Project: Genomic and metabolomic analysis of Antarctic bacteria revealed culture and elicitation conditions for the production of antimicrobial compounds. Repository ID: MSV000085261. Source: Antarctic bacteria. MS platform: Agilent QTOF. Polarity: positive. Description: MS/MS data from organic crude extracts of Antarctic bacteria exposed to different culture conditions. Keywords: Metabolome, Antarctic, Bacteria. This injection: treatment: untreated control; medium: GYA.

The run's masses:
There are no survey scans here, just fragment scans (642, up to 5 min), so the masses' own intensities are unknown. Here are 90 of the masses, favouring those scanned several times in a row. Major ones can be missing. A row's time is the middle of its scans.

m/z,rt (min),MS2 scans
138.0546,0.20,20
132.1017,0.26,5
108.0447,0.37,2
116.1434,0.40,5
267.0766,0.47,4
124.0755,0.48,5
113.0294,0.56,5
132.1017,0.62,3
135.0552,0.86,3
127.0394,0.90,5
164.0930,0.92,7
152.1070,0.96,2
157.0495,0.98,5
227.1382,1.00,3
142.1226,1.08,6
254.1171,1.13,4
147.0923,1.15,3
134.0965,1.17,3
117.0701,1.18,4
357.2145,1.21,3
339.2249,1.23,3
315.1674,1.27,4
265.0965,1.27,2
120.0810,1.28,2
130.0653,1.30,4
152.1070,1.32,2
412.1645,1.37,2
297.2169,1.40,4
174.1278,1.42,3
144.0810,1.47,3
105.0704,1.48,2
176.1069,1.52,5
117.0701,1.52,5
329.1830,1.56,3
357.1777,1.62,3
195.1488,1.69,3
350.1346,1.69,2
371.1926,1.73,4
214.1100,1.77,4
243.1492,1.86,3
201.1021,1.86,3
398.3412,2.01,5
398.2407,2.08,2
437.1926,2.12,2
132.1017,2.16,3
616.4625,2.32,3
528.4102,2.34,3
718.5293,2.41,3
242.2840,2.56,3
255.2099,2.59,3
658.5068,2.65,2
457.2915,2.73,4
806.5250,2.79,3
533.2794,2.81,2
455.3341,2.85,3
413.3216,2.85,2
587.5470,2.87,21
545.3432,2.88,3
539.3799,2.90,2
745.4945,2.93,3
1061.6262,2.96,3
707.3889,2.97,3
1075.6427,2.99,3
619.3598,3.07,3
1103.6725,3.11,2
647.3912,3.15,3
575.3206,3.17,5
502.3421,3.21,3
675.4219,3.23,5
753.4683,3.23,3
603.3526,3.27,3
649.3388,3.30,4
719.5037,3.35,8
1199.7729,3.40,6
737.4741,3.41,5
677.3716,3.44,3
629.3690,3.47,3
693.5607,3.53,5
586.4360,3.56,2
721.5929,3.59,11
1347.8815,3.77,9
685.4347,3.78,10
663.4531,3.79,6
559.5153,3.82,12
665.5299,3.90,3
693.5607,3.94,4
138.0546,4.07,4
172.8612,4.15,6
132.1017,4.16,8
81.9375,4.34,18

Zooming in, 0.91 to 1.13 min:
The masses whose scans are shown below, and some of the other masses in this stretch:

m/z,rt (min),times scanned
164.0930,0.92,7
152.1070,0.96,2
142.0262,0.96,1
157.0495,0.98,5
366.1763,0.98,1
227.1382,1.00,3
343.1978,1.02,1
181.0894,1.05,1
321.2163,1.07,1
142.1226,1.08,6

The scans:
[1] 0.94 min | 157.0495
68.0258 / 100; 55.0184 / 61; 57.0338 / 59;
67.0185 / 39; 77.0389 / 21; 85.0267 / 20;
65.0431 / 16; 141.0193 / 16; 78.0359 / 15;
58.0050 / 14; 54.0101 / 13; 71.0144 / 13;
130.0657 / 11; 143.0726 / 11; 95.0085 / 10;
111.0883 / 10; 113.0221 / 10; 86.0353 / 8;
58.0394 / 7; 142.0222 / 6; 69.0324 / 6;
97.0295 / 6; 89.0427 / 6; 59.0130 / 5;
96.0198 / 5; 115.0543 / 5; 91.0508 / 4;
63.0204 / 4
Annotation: C7H9O4+; most likely C7H8O4 as [M+H]+. No structure assigned. Estimated probability 0.82.
Assigned peaks: m/z 55.0184 C3H3O+ (C4H6O3 lost); m/z 57.0338 C3H5O+ (C4H4O3 lost); m/z 59.0130 C2H3O2+ (C5H6O2 lost); m/z 67.0185 C4H3O+ (C3H6O3 lost); m/z 69.0324 C4H5O+ (C3H4O3 lost); m/z 77.0389 C6H5+ (CH4O4 lost); m/z 85.0267 C4H5O2+ (C3H4O2 lost); m/z 97.0295 C5H5O2+ (C2H4O2 lost); m/z 113.0221 C5H5O3+ (C2H4O lost); m/z 141.0193 C6H5O4+ (CH4 lost)
Possible structures for C7H8O4 [M+H]+ (probability): 2-(hydroxymethyl)-3-methoxypyran-4-one, COc1c(CO)occc1=O, p=0.06; 3,4-dimethoxyfuran-2-carbaldehyde, COc1coc(C=O)c1OC, p=0.04; other, p=0.90

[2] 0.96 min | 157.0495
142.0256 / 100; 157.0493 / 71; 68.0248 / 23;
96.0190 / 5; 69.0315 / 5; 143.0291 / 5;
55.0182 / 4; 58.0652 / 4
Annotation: C7H9O4+; most likely C7H8O4 as [M+H]+. No structure assigned. Estimated probability 0.98. Class: Pyrans.
Assigned peaks: m/z 55.0182 C3H3O+ (C4H6O3 lost); m/z 157.0493 C7H9O4+ (precursor)
Possible structures for C7H8O4 [M+H]+ (probability): 5-hydroxy-3-methoxy-2-methylpyran-4-one, COc1c(C)occ(O)c1=O (in silico), p=0.06; 3-hydroxy-5-methoxy-2-methylpyran-4-one, COc1coc(C)c(O)c1=O (in silico), p=0.05; 2-ethyl-3,5-dihydroxypyran-4-one, CCc1occ(O)c(=O)c1O, p=0.04; other, p=0.85

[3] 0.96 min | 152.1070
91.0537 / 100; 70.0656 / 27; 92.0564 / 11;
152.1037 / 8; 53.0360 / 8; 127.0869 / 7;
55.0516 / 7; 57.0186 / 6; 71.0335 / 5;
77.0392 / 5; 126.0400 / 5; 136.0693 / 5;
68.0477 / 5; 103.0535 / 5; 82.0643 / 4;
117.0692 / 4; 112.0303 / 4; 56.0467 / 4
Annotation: C9H14NO+; most likely C9H13NO as [M+H]+. No structure assigned. Estimated probability 0.83.
Assigned peaks: m/z 68.0477 C4H6N+ (C5H8O lost); m/z 70.0656 C4H8N+ (C5H6O lost); m/z 77.0392 C6H5+ (C3H9NO lost); m/z 82.0643 C5H8N+ (C4H6O lost); m/z 91.0537 C7H7+ (C2H7NO lost); m/z 103.0535 C8H7+; m/z 117.0692 C9H9+ (H2O + NH3 lost)
Possible structures for C9H13NO [M+H]+ (probability): N-Benzylethanolamine, OCCNCc1ccccc1, p=0.14; 3-(aminomethylidene)-2-prop-2-enylidenecyclopentan-1-ol, C=CC=C1C(=CN)CCC1O, p=0.11; Phenylalaninol, NC(CO)Cc1ccccc1, p=0.06; other, p=0.69

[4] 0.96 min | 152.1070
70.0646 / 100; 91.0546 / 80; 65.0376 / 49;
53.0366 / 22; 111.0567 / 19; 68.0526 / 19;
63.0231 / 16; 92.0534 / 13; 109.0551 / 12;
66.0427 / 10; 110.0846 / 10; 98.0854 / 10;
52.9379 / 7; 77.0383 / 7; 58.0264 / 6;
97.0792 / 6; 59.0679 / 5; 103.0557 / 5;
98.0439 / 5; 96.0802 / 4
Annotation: C9H14NO+; most likely C9H13NO as [M+H]+. No structure assigned. Estimated probability 0.94.
Assigned peaks: m/z 63.0231 C5H3+ (C4H11NO lost); m/z 65.0376 C5H5+ (C4H9NO lost); m/z 70.0646 C4H8N+ (C5H6O lost); m/z 77.0383 C6H5+ (C3H9NO lost); m/z 91.0546 C7H7+ (C2H7NO lost); m/z 96.0802 C6H10N+ (C3H4O lost)
Possible structures for C9H13NO [M+H]+ (probability): N-Benzylethanolamine, OCCNCc1ccccc1, p=0.16; other, p=0.84

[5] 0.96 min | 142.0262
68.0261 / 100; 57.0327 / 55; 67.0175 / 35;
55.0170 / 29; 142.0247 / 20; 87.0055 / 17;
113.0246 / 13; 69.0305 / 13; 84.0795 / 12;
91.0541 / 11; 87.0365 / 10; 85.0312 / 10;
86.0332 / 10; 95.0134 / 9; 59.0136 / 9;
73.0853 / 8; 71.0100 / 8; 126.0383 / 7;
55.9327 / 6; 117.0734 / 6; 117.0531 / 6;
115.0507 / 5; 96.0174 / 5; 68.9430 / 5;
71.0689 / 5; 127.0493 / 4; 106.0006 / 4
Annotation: Precursor loses C2H2O3 to 68.0261. By mass alone: 113.0246 C5H5O3+, 59.0136 C2H3O2+. No formula scored well. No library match.

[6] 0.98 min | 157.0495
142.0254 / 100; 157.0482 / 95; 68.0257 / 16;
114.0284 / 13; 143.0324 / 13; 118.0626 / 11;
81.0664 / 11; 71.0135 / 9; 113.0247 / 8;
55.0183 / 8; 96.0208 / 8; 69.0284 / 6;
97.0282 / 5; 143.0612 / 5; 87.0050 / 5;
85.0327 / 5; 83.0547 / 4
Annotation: C7H9O4+; most likely C7H8O4 as [M+H]+. No structure assigned. A better scan would help confirm this. Estimated probability 0.77.
Assigned peaks: m/z 55.0183 C3H3O+ (C4H6O3 lost); m/z 71.0135 C3H3O2+ (C4H6O2 lost); m/z 97.0282 C5H5O2+ (C2H4O2 lost); m/z 143.0324 C6H7O4+ (CH2 lost); m/z 157.0482 C7H9O4+ (precursor)

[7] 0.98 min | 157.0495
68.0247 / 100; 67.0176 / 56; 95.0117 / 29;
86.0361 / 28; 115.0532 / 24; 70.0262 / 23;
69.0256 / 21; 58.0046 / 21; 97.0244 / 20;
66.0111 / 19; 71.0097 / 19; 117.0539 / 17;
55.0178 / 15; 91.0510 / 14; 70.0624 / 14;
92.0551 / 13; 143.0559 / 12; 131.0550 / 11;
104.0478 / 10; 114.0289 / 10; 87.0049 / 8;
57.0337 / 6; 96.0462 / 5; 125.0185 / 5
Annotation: Best ion formula, uncertain: C7H9O4+. Estimated probability 0.65.
Assigned peaks: m/z 55.0178 C3H3O+ (C4H6O3 lost); m/z 57.0337 C3H5O+ (C4H4O3 lost); m/z 67.0176 C4H3O+ (C3H6O3 lost); m/z 95.0117 C5H3O2+ (C2H6O2 lost)
Possible structures for C7H8O4 [M+H]+ (probability): 3,4-dimethoxyfuran-2-carbaldehyde, COc1coc(C=O)c1OC, p=0.14; COC(=O)c1ccc(CO)o1, p=0.12; other, p=0.74

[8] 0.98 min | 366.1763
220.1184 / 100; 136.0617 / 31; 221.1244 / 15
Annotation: Precursor loses C6H10O4 to 220.1184. Tentative formulas, best first: C14H29N3O6P+, score 0.09. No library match.

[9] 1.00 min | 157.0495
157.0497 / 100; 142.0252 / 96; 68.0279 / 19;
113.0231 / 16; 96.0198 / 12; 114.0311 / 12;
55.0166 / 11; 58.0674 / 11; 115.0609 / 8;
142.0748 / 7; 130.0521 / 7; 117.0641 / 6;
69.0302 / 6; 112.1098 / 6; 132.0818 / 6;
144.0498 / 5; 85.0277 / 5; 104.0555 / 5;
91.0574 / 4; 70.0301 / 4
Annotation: C7H9O4+; most likely C7H8O4 as [M+H]+. No structure assigned. A better scan would help confirm this. Estimated probability 0.77.
Assigned peaks: m/z 55.0166 C3H3O+ (C4H6O3 lost); m/z 85.0277 C4H5O2+ (C3H4O2 lost); m/z 113.0231 C5H5O3+ (C2H4O lost); m/z 157.0497 C7H9O4+ (precursor)

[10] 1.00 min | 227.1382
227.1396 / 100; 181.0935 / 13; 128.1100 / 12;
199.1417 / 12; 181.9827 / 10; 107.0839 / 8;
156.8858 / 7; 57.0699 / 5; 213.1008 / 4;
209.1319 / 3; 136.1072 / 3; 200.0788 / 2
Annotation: Ion formula C11H19N2O3+; adduct and structure open. A better scan would help confirm this.

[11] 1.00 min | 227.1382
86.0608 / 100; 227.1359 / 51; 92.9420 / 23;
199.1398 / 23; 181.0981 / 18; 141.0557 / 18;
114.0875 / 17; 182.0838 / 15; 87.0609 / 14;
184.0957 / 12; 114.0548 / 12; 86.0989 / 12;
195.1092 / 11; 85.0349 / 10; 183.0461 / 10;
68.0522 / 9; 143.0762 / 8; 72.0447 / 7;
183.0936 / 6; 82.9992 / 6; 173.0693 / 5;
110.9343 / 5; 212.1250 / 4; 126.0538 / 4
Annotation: C11H19N2O3+; most likely C11H18N2O3 as [M+H]+. No structure assigned. Estimated probability 0.93. Class: Carboxylic acids and derivatives.
Assigned peaks: m/z 72.0447 C3H6NO+ (C8H13NO2 lost); m/z 86.0608 C4H8NO+ (C7H11NO2 lost); m/z 114.0548 C5H8NO2+ (C6H11NO lost); m/z 126.0538 C6H8NO2+ (C5H11NO lost); m/z 141.0557 C7H9O3+ (C4H10N2 lost); m/z 181.0981 C9H13N2O2+ (C2H6O lost); m/z 184.0957 C9H14NO3+ (C2H5N lost); m/z 227.1359 C11H19N2O3+ (precursor)
Possible structures for C11H18N2O3 [M+H]+ (probability): cyclo(L-Leu-L-4-Hyp), CC(C)CC1NC(=O)C2CC(O)CN2C1=O, p=0.32; cyclo(2-Hydroxy-Pro-Leu), CC(C)CC1NC(=O)C2(O)CCCN2C1=O, p=0.05; other, p=0.63

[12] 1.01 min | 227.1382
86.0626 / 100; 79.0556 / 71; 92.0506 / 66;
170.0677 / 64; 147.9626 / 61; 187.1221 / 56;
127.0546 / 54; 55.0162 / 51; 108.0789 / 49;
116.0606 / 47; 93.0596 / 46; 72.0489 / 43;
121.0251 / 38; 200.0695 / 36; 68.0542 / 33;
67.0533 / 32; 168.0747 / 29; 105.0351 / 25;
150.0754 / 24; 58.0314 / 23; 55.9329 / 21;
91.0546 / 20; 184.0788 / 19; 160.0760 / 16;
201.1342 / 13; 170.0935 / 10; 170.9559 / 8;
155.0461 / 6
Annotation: Ion formula C11H19N2O3+; adduct and structure open. A better scan would help confirm this.

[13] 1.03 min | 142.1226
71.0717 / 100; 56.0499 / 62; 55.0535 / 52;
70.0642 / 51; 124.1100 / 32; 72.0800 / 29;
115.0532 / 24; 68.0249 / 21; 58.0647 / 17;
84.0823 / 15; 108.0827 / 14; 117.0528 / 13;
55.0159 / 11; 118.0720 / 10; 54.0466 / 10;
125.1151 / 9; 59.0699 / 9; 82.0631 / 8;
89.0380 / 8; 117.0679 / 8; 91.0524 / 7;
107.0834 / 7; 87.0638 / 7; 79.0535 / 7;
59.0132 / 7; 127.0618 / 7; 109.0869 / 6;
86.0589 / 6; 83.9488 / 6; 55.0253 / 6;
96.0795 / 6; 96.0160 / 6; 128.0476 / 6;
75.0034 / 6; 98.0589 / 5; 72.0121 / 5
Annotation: Best ion formula, uncertain: C8H16NO+. Estimated probability 0.88.
Assigned peaks: m/z 55.0535 C4H7+ (C4H9NO lost); m/z 56.0499 C3H6N+ (C5H10O lost); m/z 58.0647 C3H8N+ (C5H8O lost); m/z 70.0642 C4H8N+ (C4H8O lost); m/z 72.0800 C4H10N+ (C4H6O lost); m/z 79.0535 C6H7+; m/z 86.0589 C4H8NO+ (C4H8 lost); m/z 96.0795 C6H10N+ (C2H6O lost); m/z 98.0589 C5H8NO+ (C3H8 lost); m/z 124.1100 C8H14N+ (H2O lost)

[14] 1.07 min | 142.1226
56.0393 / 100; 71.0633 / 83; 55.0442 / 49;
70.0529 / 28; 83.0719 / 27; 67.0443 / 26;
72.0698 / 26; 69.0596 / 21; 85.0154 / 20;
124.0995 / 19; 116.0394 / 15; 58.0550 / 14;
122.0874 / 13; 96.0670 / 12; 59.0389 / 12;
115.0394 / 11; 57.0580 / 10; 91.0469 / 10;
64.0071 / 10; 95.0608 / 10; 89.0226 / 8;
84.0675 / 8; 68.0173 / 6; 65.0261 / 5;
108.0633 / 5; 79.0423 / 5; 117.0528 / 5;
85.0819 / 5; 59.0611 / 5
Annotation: Best ion formula, uncertain: C8H16NO+. Some main peaks are unassigned, so the spectrum may be mixed.

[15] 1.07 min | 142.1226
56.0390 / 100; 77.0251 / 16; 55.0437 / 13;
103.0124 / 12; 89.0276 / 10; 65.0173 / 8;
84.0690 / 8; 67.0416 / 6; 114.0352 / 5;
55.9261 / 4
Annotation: Best ion formula, uncertain: C8H16NO+. A better scan would help confirm this. Some main peaks are unassigned, so the spectrum may be mixed.

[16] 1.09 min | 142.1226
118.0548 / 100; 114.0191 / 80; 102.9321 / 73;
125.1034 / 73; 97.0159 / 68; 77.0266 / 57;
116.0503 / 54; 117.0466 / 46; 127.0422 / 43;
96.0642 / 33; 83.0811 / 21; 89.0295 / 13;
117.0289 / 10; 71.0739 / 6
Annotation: Best ion formula, uncertain: C8H16NO+. A better scan would help confirm this.

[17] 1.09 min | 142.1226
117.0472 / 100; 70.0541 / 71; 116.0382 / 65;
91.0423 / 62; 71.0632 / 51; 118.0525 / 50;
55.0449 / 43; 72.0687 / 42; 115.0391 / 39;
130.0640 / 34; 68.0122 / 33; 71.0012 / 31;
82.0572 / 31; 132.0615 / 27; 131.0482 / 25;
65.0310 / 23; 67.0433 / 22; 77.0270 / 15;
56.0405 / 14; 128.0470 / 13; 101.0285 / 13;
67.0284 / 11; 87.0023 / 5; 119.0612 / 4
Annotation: Best ion formula, uncertain: C8H16NO+. Some main peaks are unassigned, so the spectrum may be mixed.

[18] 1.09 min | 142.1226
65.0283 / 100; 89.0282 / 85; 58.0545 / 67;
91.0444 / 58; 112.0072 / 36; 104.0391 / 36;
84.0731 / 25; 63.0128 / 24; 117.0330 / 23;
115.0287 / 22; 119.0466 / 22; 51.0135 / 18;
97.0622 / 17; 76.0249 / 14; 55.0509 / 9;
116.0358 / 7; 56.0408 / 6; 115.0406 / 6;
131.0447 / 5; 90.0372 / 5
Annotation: Best ion formula, uncertain: C8H16NO+. A better scan would help confirm this. Some main peaks are unassigned, so the spectrum may be mixed.

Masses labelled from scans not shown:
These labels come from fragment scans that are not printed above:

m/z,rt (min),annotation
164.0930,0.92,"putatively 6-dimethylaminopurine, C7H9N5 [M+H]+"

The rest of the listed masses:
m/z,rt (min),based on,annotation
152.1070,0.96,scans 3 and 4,probably C9H13NO [M+H]+
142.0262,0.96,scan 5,unknown
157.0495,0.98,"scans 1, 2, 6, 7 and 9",probably C7H8O4 [M+H]+
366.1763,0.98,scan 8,unknown
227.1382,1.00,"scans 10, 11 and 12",probably C11H18N2O3 [M+H]+
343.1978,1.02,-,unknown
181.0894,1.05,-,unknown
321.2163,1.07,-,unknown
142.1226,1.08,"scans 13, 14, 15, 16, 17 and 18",tentatively C8H16NO+